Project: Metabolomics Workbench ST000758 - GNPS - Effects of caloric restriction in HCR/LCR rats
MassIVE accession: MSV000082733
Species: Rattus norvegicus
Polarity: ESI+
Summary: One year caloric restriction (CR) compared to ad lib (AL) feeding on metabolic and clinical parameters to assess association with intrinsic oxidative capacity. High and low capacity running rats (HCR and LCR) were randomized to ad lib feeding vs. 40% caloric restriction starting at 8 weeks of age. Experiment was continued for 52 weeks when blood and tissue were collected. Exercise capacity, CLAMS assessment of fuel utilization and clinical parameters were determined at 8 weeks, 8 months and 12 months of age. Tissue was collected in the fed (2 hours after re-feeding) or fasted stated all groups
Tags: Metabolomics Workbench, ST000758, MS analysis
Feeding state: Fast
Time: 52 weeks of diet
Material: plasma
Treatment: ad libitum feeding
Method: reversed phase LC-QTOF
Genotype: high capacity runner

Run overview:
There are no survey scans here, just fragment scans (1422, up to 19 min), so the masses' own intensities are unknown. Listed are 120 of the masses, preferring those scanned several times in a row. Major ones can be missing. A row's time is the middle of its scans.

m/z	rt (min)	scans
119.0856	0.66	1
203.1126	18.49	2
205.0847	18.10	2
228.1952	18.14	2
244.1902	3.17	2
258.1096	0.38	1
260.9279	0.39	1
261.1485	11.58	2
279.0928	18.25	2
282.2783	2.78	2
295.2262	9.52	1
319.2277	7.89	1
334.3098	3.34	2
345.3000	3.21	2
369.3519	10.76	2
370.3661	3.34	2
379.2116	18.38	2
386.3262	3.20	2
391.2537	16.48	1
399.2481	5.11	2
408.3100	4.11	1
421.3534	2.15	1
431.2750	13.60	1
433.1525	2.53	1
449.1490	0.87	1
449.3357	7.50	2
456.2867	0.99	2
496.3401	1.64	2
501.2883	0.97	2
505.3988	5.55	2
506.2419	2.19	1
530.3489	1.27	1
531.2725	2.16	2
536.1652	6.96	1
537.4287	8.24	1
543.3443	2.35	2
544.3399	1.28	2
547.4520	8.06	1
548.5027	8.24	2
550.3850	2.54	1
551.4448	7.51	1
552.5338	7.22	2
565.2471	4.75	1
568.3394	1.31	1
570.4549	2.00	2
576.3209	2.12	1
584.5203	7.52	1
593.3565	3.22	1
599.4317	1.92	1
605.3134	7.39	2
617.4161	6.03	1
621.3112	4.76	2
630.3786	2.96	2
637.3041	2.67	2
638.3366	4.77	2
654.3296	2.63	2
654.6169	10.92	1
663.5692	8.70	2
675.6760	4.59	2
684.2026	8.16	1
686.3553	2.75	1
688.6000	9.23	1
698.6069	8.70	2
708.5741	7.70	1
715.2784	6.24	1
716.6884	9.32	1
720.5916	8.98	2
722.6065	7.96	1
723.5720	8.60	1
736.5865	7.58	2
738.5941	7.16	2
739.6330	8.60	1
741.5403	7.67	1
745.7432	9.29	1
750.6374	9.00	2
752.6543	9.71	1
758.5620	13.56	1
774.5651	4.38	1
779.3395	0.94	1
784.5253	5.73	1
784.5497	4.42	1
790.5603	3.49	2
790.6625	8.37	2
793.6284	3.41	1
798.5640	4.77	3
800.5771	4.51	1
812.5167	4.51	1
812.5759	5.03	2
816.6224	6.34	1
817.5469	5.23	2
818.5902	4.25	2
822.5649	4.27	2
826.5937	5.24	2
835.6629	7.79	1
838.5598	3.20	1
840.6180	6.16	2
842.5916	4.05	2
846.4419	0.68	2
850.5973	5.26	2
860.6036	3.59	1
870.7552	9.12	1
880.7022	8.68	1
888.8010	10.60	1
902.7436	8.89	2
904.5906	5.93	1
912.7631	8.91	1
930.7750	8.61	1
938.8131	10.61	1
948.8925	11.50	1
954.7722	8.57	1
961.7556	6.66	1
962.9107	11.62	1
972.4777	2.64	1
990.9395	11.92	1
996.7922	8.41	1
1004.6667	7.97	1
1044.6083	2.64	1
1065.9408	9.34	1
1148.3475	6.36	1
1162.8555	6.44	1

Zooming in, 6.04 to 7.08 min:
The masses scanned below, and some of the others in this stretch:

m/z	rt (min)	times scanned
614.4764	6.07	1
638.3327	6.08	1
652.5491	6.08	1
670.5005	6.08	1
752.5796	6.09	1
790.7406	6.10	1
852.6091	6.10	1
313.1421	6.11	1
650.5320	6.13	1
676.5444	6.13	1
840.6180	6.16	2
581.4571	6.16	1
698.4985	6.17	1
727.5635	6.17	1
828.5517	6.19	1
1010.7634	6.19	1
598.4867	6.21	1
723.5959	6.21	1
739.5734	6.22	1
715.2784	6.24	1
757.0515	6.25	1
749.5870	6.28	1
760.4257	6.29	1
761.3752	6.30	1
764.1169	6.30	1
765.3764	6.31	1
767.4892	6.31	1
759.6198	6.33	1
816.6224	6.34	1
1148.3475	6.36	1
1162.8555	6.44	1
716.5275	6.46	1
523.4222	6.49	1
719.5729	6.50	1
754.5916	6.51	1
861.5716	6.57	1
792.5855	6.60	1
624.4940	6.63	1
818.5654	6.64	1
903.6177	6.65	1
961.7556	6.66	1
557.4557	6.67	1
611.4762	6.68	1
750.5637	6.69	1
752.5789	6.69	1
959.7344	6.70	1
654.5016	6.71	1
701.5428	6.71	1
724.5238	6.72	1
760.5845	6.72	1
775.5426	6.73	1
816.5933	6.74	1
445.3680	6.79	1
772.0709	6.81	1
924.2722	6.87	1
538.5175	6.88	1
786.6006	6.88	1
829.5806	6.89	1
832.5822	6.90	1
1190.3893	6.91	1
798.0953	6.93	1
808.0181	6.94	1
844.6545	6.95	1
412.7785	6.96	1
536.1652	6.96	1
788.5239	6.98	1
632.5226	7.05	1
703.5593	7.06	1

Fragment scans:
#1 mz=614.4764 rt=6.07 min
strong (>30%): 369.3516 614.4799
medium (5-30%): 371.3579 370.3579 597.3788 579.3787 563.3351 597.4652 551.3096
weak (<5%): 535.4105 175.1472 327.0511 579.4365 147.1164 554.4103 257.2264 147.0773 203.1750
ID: Likely formula C38H60O5 ([M+NH4]+, ion C38H64NO5+). Confidence 0.76. Class: Steroids and steroid derivatives. This scan alone may not settle the call.
Fragment ions:
  369.3516 = C27H45+
  614.4799 = C38H64NO5+ precursor

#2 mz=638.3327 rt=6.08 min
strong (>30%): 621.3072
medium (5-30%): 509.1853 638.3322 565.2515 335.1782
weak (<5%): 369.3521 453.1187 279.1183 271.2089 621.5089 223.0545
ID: Best ion formula, uncertain: C33H54NO7P2+.

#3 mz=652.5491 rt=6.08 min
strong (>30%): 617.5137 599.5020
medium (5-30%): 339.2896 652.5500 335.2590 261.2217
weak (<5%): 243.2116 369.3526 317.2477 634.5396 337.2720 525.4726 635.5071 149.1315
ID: Best ion formula, uncertain: C39H74NO6+.
Fragment ions:
  261.2217 = C18H29O+
  335.2590 = C21H35O3+
  339.2896 = C21H39O3+
  599.5020 = C39H67O4+ (loss of 2 H2O + NH3)
  617.5137 = C39H69O5+ (loss of H2O + NH3)
  652.5500 = C39H74NO6+ precursor

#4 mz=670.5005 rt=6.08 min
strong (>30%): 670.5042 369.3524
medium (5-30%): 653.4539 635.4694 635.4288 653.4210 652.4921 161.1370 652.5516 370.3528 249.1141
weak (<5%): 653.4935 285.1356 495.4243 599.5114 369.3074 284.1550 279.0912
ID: Best ion formula, uncertain: C41H68NO6+. This scan alone may not settle the call. Confidence 0.81.
Fragment ions:
  369.3524 = C27H45+
  635.4694 = C41H63O5+ (loss of H2O + NH3)
  652.4921 = C41H66NO5+ (loss of H2O)
  670.5042 = C41H68NO6+ precursor

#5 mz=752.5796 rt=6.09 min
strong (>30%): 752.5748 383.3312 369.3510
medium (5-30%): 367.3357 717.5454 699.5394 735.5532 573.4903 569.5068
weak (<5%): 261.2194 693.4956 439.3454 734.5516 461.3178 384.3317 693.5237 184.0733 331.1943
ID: Losses from the precursor: NH3 to 735.5532, H2O + NH3 to 717.5454. No formula scored well. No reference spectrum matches.

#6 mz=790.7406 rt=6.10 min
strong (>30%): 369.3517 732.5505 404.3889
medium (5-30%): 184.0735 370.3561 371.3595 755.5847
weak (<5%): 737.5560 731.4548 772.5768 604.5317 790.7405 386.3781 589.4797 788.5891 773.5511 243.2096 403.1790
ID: Best ion formula, uncertain: C54H96NO2+. Confidence 0.58.
Fragment ions:
  369.3517 = C27H45+
  404.3889 = C27H50NO+
  790.7405 = C54H96NO2+ precursor

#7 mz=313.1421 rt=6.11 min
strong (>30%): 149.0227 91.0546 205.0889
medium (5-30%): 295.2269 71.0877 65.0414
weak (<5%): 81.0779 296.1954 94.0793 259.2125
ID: Likely Benzyl butyl phthalate, CCCCOC(=O)c1ccccc1C(=O)OCc1ccccc1 or a close isomer (C19H20O4, [M+H]+). Confidence 0.77. Class: Benzene and substituted derivatives. This scan alone may not settle the call.
Fragment ions:
  91.0546 = C7H7+
  149.0227 = C8H5O3+

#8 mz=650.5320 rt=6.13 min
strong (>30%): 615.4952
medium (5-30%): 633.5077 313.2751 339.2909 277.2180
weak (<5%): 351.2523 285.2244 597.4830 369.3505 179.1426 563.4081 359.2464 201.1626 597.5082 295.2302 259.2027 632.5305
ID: Losses from the precursor: NH3 to 633.5077, H2O + NH3 to 615.4952. Tentative formulas, best first: C34H72N3O8+ 0.47. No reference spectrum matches.

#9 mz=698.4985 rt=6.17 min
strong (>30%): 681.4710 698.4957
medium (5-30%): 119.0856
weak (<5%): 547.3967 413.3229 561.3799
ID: Best ion formula, uncertain: C42H68NO7+. Confidence 0.58.
Possible structures for C42H64O7 [M+NH4]+ (probability):
  CCCCCCCCCCCCCCCCCC(=O)OCC(O)C1OC(c2ccc(C)c(C)c2)OC2COC(c3ccc(C)c(C)c3)OC21, p=14%
  other, p=86%
Fragment ions:
  119.0856 = C9H11+
  681.4710 = C42H65O7+ (loss of NH3)
  698.4957 = C42H68NO7+ precursor

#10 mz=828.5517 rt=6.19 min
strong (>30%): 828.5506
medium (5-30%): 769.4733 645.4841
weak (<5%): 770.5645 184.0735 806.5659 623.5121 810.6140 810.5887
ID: Ion formula C46H80NNaO8P+; adduct and structure open.

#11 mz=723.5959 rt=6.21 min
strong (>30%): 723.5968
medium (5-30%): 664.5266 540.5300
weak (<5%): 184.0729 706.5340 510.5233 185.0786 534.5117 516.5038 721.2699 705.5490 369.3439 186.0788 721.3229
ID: Best ion formula, uncertain: C45H79N4OS+. This scan alone may not settle the call. Confidence 0.80.
Fragment ions:
  540.5300 = C33H70N3S+
  664.5266 = C42H70N3OS+ (loss of C3H9N)
  723.5968 = C45H79N4OS+ precursor

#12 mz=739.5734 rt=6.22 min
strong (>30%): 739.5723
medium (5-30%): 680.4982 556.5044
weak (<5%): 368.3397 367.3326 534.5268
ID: Likely formula C40H81N2O6P ([M+Na]+, ion C40H81N2NaO6P+). Confidence 0.87.
Fragment ions:
  680.4982 = C37H72NNaO6P+ (loss of C3H9N)
  739.5723 = C40H81N2NaO6P+ precursor

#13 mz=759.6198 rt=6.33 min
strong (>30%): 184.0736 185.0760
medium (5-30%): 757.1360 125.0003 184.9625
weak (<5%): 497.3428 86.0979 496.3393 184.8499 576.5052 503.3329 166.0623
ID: A weak lead: SM 37:3;O2, C42H81N2O6P, [M+NH4]+. What was isolated is the M+1 isotope of that ion. Confidence 0.67.

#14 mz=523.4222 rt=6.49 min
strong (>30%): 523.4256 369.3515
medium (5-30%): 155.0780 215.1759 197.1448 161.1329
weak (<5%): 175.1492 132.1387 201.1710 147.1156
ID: Low-mass fragments fit 161.1329 C12H17+, 132.1387 C7H18NO+. No formula scored well. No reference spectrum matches.

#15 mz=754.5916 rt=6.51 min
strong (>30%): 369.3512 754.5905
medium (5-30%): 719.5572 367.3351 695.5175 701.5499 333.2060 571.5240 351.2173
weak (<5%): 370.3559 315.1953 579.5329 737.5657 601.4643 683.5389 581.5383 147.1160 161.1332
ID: Losses from the precursor: H2O + NH3 to 719.5572, C3H9N to 695.5175. No formula scored well. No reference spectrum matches.

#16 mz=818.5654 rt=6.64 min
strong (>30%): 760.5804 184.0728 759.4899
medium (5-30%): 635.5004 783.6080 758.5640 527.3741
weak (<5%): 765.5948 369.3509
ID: Best ion formula, uncertain: C45H82NNaO8P+.

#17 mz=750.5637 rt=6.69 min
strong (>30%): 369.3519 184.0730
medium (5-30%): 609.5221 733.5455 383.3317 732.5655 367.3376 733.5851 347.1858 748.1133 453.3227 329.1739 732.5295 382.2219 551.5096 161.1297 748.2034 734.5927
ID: Tentative formulas, best first: C40H81NO9P+ 0.60; C47H76NO6+ 0.10. The first would be C40H80NO9P as [M+H]+. If C40H81NO9P+: peaks explained: 609.5221 C34H74O6P+, 383.3317 C27H43O+, 382.2219 C20H32NO6+, 369.3519 C27H45+, 367.3376 C27H43+, 347.1858 C20H27O5+, 184.0730 C5H15NO4P+. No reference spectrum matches.

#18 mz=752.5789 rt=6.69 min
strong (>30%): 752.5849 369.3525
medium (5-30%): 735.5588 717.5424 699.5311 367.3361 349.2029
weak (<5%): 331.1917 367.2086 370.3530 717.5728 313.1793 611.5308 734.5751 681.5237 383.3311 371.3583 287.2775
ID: Likely formula C47H74O6 ([M+NH4]+, ion C47H78NO6+). Confidence 0.95. Class: Steroids and steroid derivatives.
Fragment ions:
  331.1917 = C20H27O4+
  349.2029 = C20H29O5+
  367.3361 = C27H43+
  369.3525 = C27H45+
  735.5588 = C47H75O6+ (loss of NH3)
  752.5849 = C47H78NO6+ precursor

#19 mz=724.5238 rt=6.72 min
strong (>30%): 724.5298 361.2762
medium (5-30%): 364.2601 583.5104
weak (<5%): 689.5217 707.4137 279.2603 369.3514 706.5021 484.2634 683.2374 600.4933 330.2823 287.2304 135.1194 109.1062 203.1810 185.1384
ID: A weak lead: PE O-36:5, C41H74NO7P, [M+H]+. Confidence 0.56.
Fragment ions:
  361.2762 = C23H37O3+
  364.2601 = C18H39NO4P+
  369.3514 = C27H45+
  583.5104 = C39H67O3+
  724.5298 = C41H75NO7P+ precursor

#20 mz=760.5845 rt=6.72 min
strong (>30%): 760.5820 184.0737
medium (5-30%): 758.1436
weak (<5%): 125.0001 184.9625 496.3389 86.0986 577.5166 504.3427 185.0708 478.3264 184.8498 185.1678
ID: Lipid: PC 34:1 (C42H82NO8P, [M+H]+).
Fragment ions:
  125.0001 = C2H6O4P+
  184.0737 = C5H15NO4P+
  496.3389 = C24H51NO7P+
  760.5820 = C42H83NO8P+ precursor

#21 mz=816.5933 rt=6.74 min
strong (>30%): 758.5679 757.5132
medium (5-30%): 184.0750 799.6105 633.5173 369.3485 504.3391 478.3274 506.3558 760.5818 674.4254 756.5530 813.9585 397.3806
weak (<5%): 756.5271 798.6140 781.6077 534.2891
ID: Best ion formula, uncertain: C48H83NO7P+. This scan alone may not settle the call.

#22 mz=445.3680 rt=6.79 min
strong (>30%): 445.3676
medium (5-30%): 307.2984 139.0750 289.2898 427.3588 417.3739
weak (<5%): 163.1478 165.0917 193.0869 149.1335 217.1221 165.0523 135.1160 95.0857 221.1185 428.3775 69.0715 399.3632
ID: Ion formula C29H49O3+; adduct and structure open. Confidence 0.98.
Fragment ions:
  95.0857 = C7H11+
  139.0750 = C8H11O2+
  149.1335 = C11H17+
  163.1478 = C12H19+
  165.0917 = C10H13O2+
  193.0869 = C11H13O3+
  217.1221 = C14H17O2+
  221.1185 = C13H17O3+
  289.2898 = C21H37+
  307.2984 = C21H39O+
  399.3632 = C28H47O+ (loss of CH2O2)
  417.3739 = C28H49O2+ (loss of CO)
  427.3588 = C29H47O2+ (loss of H2O)
  445.3676 = C29H49O3+ precursor

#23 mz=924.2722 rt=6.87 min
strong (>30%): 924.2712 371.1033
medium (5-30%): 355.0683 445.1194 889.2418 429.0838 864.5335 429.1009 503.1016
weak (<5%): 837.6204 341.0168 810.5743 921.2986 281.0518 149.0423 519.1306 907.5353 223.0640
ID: Reads as siloxane background ion. Confidence 0.95.

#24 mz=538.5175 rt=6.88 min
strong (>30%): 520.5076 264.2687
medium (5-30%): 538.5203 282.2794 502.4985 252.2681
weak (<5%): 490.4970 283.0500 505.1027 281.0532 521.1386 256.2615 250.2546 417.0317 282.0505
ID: ceramide; Cer 18:1;O2/16:0; C34H67NO3; [M+H]+. Double-bond positions are not determined.
Fragment ions:
  252.2681 = C17H34N+
  264.2687 = C18H34N+
  282.2794 = C18H36NO+
  502.4985 = C34H64NO+ (loss of 2 H2O)
  520.5076 = C34H66NO2+ (loss of H2O)
  538.5203 = C34H68NO3+ precursor

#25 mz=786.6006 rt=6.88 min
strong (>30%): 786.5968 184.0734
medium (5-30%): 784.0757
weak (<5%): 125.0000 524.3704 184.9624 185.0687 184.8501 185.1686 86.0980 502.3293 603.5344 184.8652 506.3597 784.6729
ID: Level 3: PC 36:2 | C44H84NO8P | [M+H]+.
Fragment ions:
  125.0000 = C2H6O4P+
  184.0734 = C5H15NO4P+
  524.3704 = C26H55NO7P+
  786.5968 = C44H85NO8P+ precursor

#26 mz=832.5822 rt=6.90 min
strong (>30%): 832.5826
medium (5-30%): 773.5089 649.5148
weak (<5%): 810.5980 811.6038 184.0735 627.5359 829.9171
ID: Likely formula C46H84NO8P ([M+Na]+, ion C46H84NNaO8P+). Confidence 0.79. Class: Glycerophospholipids.
Fragment ions:
  773.5089 = C43H75NaO8P+ (loss of C3H9N)
  832.5826 = C46H84NNaO8P+ precursor

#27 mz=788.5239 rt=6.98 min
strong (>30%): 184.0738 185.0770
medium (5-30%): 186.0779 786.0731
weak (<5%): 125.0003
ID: Best ion formula, uncertain: C40H78NNaO10P+. What was isolated is the M+2 isotope of that ion. Confidence 0.68.

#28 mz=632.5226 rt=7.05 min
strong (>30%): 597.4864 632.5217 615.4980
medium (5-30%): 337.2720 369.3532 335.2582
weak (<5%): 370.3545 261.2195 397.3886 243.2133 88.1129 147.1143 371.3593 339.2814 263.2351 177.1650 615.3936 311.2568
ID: Level 3: DG 18:2_18:3 | C39H66O5 | [M+NH4]+.
Fragment ions:
  335.2582 = C21H35O3+
  369.3532 = C27H45+
  597.4864 = C39H65O4+ (loss of H2O + NH3)
  615.4980 = C39H67O5+ (loss of NH3)
  632.5217 = C39H70NO5+ precursor

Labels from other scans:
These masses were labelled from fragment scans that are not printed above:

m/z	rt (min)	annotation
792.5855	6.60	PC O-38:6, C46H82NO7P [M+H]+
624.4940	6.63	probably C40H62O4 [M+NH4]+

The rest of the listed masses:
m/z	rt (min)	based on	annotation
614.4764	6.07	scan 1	probably C38H60O5 [M+NH4]+
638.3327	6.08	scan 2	tentatively C33H54NO7P2+
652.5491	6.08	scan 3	tentatively C39H74NO6+
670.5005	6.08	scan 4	tentatively C41H68NO6+
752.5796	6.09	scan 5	unknown
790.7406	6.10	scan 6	tentatively C54H96NO2+
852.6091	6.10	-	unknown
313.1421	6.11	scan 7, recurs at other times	likely Benzyl butyl phthalate or an isomer, C19H20O4 [M+H]+, usually a lab contaminant (perhaps background, or a peak's tail)
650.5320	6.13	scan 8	unknown
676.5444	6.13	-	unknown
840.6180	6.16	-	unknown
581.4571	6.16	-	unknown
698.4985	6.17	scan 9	tentatively C42H68NO7+
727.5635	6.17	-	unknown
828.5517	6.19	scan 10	probably C46H80NNaO8P+
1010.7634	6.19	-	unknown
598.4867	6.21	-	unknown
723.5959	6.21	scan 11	tentatively C45H79N4OS+
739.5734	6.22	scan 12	probably C40H81N2O6P [M+Na]+
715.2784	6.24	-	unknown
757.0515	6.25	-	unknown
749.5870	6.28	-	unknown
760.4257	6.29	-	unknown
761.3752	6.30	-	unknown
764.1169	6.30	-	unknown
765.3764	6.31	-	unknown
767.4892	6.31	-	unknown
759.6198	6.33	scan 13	perhaps an isotope peak of C42H85N3O6P+
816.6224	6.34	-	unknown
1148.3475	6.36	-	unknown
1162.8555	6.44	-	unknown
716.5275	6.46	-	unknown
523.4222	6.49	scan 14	unknown
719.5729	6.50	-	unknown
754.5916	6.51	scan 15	unknown
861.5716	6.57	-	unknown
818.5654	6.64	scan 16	tentatively C45H82NNaO8P+
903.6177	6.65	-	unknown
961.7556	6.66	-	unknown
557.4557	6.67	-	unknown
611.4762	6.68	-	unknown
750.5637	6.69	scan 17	unknown
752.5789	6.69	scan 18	probably C47H74O6 [M+NH4]+
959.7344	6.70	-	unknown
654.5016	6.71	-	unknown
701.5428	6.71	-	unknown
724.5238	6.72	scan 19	tentatively PE O-36:5, C41H74NO7P [M+H]+
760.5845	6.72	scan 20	PC 34:1, C42H82NO8P [M+H]+
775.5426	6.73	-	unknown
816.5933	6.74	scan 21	tentatively C48H83NO7P+
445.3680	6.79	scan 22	C29H49O3+
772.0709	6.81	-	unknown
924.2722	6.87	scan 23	probably a siloxane background ion
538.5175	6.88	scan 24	Cer 18:1;O2/16:0, C34H67NO3 [M+H]+
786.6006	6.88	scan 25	PC 36:2, C44H84NO8P [M+H]+
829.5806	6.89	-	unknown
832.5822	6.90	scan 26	probably C46H84NO8P [M+Na]+
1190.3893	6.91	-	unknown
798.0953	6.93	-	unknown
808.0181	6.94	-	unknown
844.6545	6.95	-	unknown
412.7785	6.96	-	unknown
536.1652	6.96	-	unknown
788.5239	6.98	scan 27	perhaps an isotope peak of C40H78NNaO10P+
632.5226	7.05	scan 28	DG 18:2_18:3, C39H66O5 [M+NH4]+
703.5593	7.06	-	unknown